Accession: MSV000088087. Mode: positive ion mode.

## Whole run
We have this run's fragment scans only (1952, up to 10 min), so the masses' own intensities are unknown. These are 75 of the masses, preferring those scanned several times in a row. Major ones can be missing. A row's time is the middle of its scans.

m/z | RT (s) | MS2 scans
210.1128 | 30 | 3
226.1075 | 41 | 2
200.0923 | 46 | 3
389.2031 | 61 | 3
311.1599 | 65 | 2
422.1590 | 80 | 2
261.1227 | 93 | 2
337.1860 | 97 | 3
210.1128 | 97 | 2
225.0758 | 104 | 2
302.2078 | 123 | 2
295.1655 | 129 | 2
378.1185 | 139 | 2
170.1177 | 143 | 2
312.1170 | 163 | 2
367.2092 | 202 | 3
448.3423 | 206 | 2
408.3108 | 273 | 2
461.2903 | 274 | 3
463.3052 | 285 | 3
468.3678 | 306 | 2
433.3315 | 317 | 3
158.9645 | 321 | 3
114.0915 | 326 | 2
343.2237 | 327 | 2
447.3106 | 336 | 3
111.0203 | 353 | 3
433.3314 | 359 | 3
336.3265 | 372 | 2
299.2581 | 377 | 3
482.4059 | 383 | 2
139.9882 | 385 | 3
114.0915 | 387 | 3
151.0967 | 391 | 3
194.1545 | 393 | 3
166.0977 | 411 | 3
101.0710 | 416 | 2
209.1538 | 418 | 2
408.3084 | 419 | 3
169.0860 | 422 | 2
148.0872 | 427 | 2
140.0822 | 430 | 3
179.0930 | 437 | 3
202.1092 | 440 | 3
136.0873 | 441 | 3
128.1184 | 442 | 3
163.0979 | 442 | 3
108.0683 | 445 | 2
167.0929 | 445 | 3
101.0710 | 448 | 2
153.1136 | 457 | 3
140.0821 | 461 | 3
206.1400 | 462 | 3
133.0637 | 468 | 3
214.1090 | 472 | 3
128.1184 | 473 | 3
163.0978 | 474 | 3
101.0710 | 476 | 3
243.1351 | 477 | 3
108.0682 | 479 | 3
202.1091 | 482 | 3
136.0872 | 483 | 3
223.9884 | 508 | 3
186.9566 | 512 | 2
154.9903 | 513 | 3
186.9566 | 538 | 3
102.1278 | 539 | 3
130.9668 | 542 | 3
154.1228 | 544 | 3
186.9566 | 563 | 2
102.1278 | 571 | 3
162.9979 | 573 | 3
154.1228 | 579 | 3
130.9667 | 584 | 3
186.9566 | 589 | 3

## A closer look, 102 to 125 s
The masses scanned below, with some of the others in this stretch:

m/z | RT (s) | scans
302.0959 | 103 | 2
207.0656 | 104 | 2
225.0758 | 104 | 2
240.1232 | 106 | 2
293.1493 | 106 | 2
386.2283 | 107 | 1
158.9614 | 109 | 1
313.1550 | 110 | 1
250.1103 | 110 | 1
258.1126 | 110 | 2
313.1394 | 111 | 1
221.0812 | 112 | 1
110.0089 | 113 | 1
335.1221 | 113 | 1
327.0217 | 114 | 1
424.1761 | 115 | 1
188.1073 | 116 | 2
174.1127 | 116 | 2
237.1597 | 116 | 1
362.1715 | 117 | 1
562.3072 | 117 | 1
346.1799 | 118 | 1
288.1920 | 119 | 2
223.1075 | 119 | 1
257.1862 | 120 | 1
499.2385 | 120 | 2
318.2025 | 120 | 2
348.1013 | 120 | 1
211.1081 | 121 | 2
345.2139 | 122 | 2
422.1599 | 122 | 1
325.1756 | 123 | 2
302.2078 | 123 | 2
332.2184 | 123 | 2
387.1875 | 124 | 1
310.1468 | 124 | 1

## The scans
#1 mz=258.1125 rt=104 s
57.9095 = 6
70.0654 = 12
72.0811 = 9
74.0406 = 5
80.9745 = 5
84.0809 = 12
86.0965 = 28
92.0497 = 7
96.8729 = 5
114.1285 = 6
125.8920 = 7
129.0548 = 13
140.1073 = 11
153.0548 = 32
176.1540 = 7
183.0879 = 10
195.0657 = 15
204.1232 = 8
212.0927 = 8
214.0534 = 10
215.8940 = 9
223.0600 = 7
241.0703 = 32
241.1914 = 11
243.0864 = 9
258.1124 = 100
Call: Ion formula probably C15H16NO3+.

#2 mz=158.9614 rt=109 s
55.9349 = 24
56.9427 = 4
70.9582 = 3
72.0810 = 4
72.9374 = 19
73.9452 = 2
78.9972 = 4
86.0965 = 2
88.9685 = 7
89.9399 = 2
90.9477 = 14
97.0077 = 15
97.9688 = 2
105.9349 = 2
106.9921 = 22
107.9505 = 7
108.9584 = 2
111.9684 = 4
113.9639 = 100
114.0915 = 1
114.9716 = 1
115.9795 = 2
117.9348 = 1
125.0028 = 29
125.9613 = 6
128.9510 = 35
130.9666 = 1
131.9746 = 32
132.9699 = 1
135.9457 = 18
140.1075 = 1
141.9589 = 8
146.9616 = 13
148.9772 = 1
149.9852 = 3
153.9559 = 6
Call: Likely salt cluster ion. Estimated probability 0.80.

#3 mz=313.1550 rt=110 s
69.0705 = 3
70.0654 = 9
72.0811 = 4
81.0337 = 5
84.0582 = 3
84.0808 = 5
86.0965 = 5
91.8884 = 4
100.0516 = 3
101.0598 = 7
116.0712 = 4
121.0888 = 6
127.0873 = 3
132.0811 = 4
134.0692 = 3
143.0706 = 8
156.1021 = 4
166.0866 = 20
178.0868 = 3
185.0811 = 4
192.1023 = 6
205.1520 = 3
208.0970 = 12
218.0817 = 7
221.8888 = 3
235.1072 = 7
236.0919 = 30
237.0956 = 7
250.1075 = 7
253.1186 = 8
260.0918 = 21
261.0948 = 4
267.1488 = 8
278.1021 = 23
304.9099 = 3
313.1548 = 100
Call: Ion C18H21N2O3+, likely [M+H]+ of C18H20N2O3; structure open. Estimated probability 0.86. Likely class: Carboxylic acids and derivatives. This scan alone may not settle the call.
Peak formulas, by exact mass:
m/z 313.1548 C18H21N2O3+ precursor
m/z 267.1488 C17H19N2O+
m/z 235.1072 C12H15N2O3+
m/z 218.0817 C12H12NO3+
m/z 208.0970 C11H14NO3+
m/z 192.1023 C11H14NO2+
m/z 178.0868 C10H12NO2+
m/z 166.0866 C9H12NO2+
m/z 156.1021 C8H14NO2+
m/z 143.0706 C7H11O3+
m/z 132.0811 C9H10N+
m/z 127.0873 C6H11N2O+
m/z 121.0888 C8H11N+•
m/z 116.0712 C5H10NO2+
m/z 101.0598 C5H9O2+
m/z 86.0965 C5H12N+
m/z 84.0808 C5H10N+
m/z 81.0337 C5H5O+
m/z 72.0811 C4H10N+
m/z 70.0654 C4H8N+
m/z 69.0705 C5H9+
Possible structures for C18H20N2O3 [M+H]+ (probability):
0.38 Phe-Phe, NC(Cc1ccccc1)C(=O)NC(Cc1ccccc1)C(=O)O
0.62 something else

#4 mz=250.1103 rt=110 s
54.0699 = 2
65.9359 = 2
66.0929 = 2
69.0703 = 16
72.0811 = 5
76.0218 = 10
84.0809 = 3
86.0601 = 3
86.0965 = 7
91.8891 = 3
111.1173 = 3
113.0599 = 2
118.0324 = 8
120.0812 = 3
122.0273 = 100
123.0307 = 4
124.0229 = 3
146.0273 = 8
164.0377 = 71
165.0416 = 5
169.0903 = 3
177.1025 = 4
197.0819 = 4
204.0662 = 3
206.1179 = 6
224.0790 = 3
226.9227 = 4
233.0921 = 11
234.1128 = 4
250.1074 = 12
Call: Ion C10H20NO4S+, likely [M+H]+ of C10H19NO4S; structure open. Estimated probability 0.95. Likely class: Carboxylic acids and derivatives.
Peak formulas, by exact mass:
m/z 164.0377 C5H10NO3S+
m/z 146.0273 C5H8NO2S+
m/z 122.0273 C3H8NO2S+
m/z 118.0324 C4H8NOS+
m/z 86.0965 C5H12N+
m/z 76.0218 C2H6NS+
m/z 72.0811 C4H10N+
m/z 69.0703 C5H9+
Possible structures for C10H19NO4S [M+H]+ (probability):
0.17 N-acetylfelinine*, CC(=O)NC(CSC(C)(C)CCO)C(=O)O
0.04 CC(=O)NC(CSCCC(C)(C)O)C(=O)O
0.79 something else

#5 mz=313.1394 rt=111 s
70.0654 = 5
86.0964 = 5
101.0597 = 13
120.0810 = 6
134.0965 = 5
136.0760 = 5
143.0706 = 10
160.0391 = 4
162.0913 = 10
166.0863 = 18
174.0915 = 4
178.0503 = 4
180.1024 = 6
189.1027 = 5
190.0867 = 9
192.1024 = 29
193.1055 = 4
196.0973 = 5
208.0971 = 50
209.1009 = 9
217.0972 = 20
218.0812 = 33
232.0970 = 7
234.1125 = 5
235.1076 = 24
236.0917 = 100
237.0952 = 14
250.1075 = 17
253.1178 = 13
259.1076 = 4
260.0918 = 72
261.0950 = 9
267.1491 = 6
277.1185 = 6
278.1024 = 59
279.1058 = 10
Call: Ion C14H21N2O6+, likely [M+H]+ of C14H20N2O6; structure open. Estimated probability 0.84.
Peak formulas, by exact mass:
m/z 278.1024 C14H16NO5+
m/z 277.1185 C14H17N2O4+
m/z 260.0918 C14H14NO4+
m/z 259.1076 C14H15N2O3+
m/z 253.1178 C12H17N2O4+
m/z 250.1075 C13H16NO4+
m/z 236.0917 C12H14NO4+
m/z 235.1076 C12H15N2O3+
m/z 234.1125 C13H16NO3+
m/z 232.0970 C13H14NO3+
m/z 218.0812 C12H12NO3+
m/z 217.0972 C12H13N2O2+
m/z 208.0971 C11H14NO3+
m/z 196.0973 C10H14NO3+
m/z 192.1024 C11H14NO2+
m/z 190.0867 C11H12NO2+
m/z 189.1027 C11H13N2O+
m/z 180.1024 C10H14NO2+
m/z 178.0503 C9H8NO3+
m/z 166.0863 C9H12NO2+
m/z 162.0913 C10H12NO+
m/z 160.0391 C9H6NO2+
m/z 143.0706 C7H11O3+
m/z 136.0760 C8H10NO+
m/z 134.0965 C9H12N+
m/z 120.0810 C8H10N+
m/z 101.0597 C5H9O2+
m/z 86.0964 C5H12N+
m/z 70.0654 C4H8N+

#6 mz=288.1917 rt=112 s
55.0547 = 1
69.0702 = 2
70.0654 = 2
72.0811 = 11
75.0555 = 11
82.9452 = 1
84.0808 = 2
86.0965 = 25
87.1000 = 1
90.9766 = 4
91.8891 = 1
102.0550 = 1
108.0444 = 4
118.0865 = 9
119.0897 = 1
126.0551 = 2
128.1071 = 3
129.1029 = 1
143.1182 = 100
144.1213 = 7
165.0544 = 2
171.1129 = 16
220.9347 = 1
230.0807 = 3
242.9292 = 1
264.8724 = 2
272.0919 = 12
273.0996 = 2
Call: Ion C13H26N3O4+, likely [M+H]+ of C13H25N3O4; structure open. Estimated probability 0.96.
Peak formulas, by exact mass:
m/z 171.1129 C8H15N2O2+
m/z 143.1182 C7H15N2O+
m/z 118.0865 C5H12NO2+
m/z 108.0444 C6H6NO+
m/z 86.0965 C5H12N+
m/z 75.0555 C2H7N2O+
m/z 72.0811 C4H10N+
Possible structures for C13H25N3O4 [M+H]+ (probability):
0.23 Gly-Ile-Val, CCC(C)C(NC(=O)CN)C(=O)NC(C(=O)O)C(C)C
0.07 Gly-Leu-Val, CC(C)CC(NC(=O)CN)C(=O)NC(C(=O)O)C(C)C
0.70 something else

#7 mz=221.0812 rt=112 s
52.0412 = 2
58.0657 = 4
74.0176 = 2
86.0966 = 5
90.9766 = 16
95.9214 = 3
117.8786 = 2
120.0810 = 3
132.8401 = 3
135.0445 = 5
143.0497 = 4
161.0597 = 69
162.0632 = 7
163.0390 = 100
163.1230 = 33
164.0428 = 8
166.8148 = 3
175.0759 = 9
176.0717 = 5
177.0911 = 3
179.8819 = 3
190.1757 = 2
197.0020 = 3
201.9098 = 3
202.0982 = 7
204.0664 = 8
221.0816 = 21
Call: [M+H]+ of C12H12O4; best candidate, uncertain: hispolon, CC(=O)C=C(O)C=Cc1ccc(O)c(O)c1. Estimated probability 0.64.
Peak formulas, by exact mass:
m/z 221.0816 C12H13O4+ precursor
m/z 175.0759 C11H11O2+
m/z 163.0390 C9H7O3+
m/z 161.0597 C10H9O2+
m/z 135.0445 C8H7O2+
Possible structures for C12H12O4 [M+H]+ (probability):
0.64 hispolon, CC(=O)C=C(O)C=Cc1ccc(O)c(O)c1
0.36 something else

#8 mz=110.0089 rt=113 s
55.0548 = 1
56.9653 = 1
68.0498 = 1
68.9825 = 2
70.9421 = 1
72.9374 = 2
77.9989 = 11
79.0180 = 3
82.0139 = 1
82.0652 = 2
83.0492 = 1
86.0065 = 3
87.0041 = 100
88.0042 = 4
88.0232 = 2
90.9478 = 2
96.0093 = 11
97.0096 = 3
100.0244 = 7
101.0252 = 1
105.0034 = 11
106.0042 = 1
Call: Likely magnesium adduct ion: MgC3H4NO2+. Estimated probability 0.94.

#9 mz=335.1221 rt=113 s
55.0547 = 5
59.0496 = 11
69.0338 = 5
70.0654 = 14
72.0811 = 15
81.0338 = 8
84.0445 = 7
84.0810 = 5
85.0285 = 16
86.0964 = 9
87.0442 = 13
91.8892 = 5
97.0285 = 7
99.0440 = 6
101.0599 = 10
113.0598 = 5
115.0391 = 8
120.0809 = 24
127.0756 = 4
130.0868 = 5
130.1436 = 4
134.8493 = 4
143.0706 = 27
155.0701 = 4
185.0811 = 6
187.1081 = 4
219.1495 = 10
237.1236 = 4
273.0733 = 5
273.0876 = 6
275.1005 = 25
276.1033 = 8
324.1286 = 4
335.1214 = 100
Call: Elutes with scan 5, and the two masses fit one molecule, C14H20N2O6, as [M+H]+ there and [M+Na]+ here. That would make the ion C14H20N2NaO6+.
Peak formulas, by exact mass:
m/z 335.1214 C14H20N2NaO6+ precursor
m/z 275.1005 C12H16N2NaO4+
m/z 273.0733 C13H14NaO5+
m/z 237.1236 C12H17N2O3+
m/z 187.1081 C8H15N2O3+
m/z 185.0811 C9H13O4+
m/z 155.0701 C8H11O3+
m/z 143.0706 C7H11O3+
m/z 130.0868 C6H12NO2+
m/z 127.0756 C7H11O2+
m/z 120.0809 C8H10N+
m/z 115.0391 C5H7O3+
m/z 113.0598 C6H9O2+
m/z 101.0599 C5H9O2+
m/z 99.0440 C5H7O2+
m/z 97.0285 C5H5O2+
m/z 87.0442 C4H7O2+
m/z 86.0964 C5H12N+
m/z 85.0285 C4H5O2+
m/z 84.0810 C5H10N+
m/z 84.0445 C4H6NO+
m/z 81.0338 C5H5O+
m/z 72.0811 C4H10N+
m/z 70.0654 C4H8N+
m/z 69.0338 C4H5O+
m/z 59.0496 C3H7O+
m/z 55.0547 C4H7+

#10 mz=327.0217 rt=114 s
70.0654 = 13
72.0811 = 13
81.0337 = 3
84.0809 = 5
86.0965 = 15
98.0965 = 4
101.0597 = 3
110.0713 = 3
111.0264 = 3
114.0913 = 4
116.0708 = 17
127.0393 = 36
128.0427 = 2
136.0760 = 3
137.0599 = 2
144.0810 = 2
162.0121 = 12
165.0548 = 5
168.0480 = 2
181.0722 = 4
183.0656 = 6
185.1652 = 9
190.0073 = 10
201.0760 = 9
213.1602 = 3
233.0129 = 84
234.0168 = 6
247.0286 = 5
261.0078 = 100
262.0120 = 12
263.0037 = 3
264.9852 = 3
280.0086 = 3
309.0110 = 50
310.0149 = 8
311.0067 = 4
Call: Likely Hirudonucleodisulfide b, CSc1c(C(O)CO)sc2nc3[nH]c(=O)[nH]c(=O)c3nc12 (C11H10N4O4S2, [M+H]+). Estimated probability 0.73. Likely class: Pteridines and derivatives.
Peak formulas, by exact mass:
m/z 309.0110 C11H9N4O3S2+
m/z 247.0286 C10H7N4O2S+
m/z 233.0129 C9H5N4O2S+
m/z 165.0548 C9H9O3+
m/z 162.0121 C7H4N3S+
m/z 127.0393 C6H7O3+
Possible structures for C11H10N4O4S2 [M+H]+ (probability):
0.73 Hirudonucleodisulfide b, CSc1c(C(O)CO)sc2nc3[nH]c(=O)[nH]c(=O)c3nc12
0.27 something else

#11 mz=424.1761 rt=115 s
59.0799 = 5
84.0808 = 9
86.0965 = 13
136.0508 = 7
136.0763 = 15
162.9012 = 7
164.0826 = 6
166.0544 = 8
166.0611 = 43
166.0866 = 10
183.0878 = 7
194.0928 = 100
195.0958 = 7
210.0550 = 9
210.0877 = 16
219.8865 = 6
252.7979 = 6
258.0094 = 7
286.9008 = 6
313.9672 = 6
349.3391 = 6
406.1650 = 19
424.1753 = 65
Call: Precursor loses H2O to 406.1650. Low-mass fragments fit 166.0866 C9H12NO2+, 136.0763 C8H10NO+, 86.0965 C5H12N+, 84.0808 C5H10N+. No confident formula. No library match.

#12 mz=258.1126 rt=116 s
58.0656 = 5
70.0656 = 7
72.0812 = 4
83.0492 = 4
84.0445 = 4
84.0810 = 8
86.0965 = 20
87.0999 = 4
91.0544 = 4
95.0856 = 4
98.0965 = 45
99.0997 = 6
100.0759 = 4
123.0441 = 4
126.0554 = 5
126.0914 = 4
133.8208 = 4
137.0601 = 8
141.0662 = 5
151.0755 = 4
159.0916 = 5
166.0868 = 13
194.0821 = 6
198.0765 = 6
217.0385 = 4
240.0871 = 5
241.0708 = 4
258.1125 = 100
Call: Ion formula probably C15H16NO3+.

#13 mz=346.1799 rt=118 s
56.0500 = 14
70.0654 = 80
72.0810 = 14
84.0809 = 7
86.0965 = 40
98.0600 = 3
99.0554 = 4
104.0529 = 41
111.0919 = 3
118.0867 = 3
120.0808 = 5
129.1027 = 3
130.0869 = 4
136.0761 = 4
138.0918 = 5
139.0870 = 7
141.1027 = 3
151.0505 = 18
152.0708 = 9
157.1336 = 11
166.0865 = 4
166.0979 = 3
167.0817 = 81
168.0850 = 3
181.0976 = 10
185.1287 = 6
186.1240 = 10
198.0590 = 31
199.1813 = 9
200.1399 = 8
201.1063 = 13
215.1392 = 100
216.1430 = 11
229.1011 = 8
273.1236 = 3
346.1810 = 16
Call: Ion C15H28N3O4S+, likely [M+H]+ of C15H27N3O4S; structure open. Estimated probability 0.94.
Peak formulas, by exact mass:
m/z 346.1810 C15H28N3O4S+ precursor
m/z 229.1011 C10H17N2O2S+
m/z 215.1392 C10H19N2O3+
m/z 201.1063 C9H17N2OS+
m/z 200.1399 C9H18N3O2+
m/z 199.1813 C11H23N2O+
m/z 198.0590 C9H12NO2S+
m/z 186.1240 C8H16N3O2+
m/z 185.1287 C9H17N2O2+
m/z 181.0976 C9H13N2O2+
m/z 167.0817 C8H11N2O2+
m/z 157.1336 C8H17N2O+
m/z 152.0708 C8H10NO2+
m/z 151.0505 C7H7N2O2+
m/z 139.0870 C7H11N2O+
m/z 138.0918 C8H12NO+
m/z 130.0869 C6H12NO2+
m/z 120.0808 C8H10N+
m/z 104.0529 C4H10NS+
m/z 86.0965 C5H12N+
m/z 84.0809 C5H10N+
m/z 72.0810 C4H10N+
m/z 70.0654 C4H8N+
m/z 56.0500 C3H6N+
Possible structures for C15H27N3O4S [M+H]+ (probability):
0.32 Met-Pro-Val, CSCCC(N)C(=O)N1CCCC1C(=O)NC(C(=O)O)C(C)C
0.68 something else

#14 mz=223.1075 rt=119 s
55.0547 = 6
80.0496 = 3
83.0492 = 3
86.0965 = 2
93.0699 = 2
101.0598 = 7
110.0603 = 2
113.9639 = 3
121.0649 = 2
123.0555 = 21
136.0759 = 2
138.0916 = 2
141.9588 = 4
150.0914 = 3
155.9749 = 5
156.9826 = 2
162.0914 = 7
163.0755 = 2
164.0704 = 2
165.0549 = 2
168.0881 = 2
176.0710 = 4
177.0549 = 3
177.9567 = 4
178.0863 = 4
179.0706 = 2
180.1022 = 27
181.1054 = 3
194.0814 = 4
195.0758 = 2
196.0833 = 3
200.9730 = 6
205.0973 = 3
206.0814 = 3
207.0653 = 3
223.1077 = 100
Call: Composition C11H15N2O3+; not identified further. Estimated probability 0.95.
Peak formulas, by exact mass:
m/z 223.1077 C11H15N2O3+ precursor
m/z 206.0814 C11H12NO3+
m/z 205.0973 C11H13N2O2+
m/z 195.0758 C9H11N2O3+
m/z 194.0814 C10H12NO3+
m/z 180.1022 C10H14NO2+
m/z 179.0706 C10H11O3+
m/z 178.0863 C10H12NO2+
m/z 177.0549 C10H9O3+
m/z 176.0710 C10H10NO2+
m/z 165.0549 C9H9O3+
m/z 164.0704 C9H10NO2+
m/z 163.0755 C10H11O2+
m/z 162.0914 C10H12NO+
m/z 150.0914 C9H12NO+
m/z 138.0916 C8H12NO+
m/z 136.0759 C8H10NO+
m/z 123.0555 C6H7N2O+
m/z 121.0649 C8H9O+
m/z 110.0603 C6H8NO+
m/z 101.0598 C5H9O2+
m/z 93.0699 C7H9+
m/z 86.0965 C5H12N+
m/z 83.0492 C5H7O+
m/z 80.0496 C5H6N+
m/z 55.0547 C4H7+

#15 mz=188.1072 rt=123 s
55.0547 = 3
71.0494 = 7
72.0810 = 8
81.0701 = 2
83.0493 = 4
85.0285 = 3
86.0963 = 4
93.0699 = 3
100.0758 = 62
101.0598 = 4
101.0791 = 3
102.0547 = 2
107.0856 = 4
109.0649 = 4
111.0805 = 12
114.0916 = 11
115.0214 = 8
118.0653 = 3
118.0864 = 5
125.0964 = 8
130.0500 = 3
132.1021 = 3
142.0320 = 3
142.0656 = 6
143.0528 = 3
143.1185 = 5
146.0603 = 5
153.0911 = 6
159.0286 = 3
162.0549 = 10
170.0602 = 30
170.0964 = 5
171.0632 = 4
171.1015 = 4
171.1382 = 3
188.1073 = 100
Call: Ion C12H14NO+, likely [M+H]+ of C12H13NO; structure open. Estimated probability 0.82.
Peak formulas, by exact mass:
m/z 188.1073 C12H14NO+ precursor
m/z 170.0964 C12H12N+
m/z 146.0603 C9H8NO+
m/z 142.0656 C10H8N+
m/z 118.0653 C8H8N+
m/z 111.0805 C7H11O+
m/z 109.0649 C7H9O+
m/z 107.0856 C8H11+
m/z 100.0758 C5H10NO+
m/z 93.0699 C7H9+
m/z 83.0493 C5H7O+
m/z 72.0810 C4H10N+
m/z 71.0494 C4H7O+
m/z 55.0547 C4H7+

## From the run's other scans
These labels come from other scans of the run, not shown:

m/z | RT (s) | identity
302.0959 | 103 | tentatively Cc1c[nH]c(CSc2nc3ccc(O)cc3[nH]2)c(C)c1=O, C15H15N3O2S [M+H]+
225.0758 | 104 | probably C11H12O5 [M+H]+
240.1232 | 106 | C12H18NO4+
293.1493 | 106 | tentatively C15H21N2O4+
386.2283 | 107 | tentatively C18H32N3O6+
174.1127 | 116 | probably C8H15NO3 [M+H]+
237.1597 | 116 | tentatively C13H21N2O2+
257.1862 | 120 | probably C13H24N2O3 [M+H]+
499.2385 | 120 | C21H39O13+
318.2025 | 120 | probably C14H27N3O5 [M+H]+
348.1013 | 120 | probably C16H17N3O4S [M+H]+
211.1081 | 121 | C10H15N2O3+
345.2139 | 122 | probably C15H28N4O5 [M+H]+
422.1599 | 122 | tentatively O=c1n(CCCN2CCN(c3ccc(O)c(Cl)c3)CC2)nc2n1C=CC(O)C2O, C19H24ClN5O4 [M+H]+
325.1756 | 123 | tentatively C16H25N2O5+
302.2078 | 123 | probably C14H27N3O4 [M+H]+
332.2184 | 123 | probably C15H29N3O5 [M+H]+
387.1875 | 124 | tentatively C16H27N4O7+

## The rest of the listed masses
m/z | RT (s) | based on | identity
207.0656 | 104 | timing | probably [M+H-H2O]+ of the molecule that gives 225.0758 (C11H12O5)
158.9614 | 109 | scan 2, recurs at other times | probably a salt cluster ion (perhaps background, or a peak's tail)
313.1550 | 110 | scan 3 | probably C18H20N2O3 [M+H]+
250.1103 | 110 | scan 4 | probably C10H19NO4S [M+H]+
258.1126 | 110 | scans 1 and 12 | tentatively C15H16NO3+
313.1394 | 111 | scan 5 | probably C14H20N2O6 [M+H]+
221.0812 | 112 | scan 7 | tentatively hispolon, C12H12O4 [M+H]+
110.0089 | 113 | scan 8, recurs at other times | probably a magnesium adduct ion (perhaps background, or a peak's tail)
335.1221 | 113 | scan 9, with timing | probably [M+Na]+ of the molecule that gives 313.1394 (C14H20N2O6)
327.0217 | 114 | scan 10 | likely Hirudonucleodisulfide b, C11H10N4O4S2 [M+H]+
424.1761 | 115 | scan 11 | unlabelled
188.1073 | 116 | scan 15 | probably C12H13NO [M+H]+
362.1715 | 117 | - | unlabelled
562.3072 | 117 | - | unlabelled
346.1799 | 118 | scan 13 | probably C15H27N3O4S [M+H]+
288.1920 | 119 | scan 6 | probably C13H25N3O4 [M+H]+
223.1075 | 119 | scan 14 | C11H15N2O3+
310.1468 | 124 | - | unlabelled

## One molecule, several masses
- At 104 s, 2 masses probably come from one molecule, C11H12O5: 225.0758 [M+H]+ and 207.0656 [M+H-H2O]+.
- At 111 s, 2 masses probably come from one molecule, C14H20N2O6: 313.1394 [M+H]+ and 335.1221 [M+Na]+.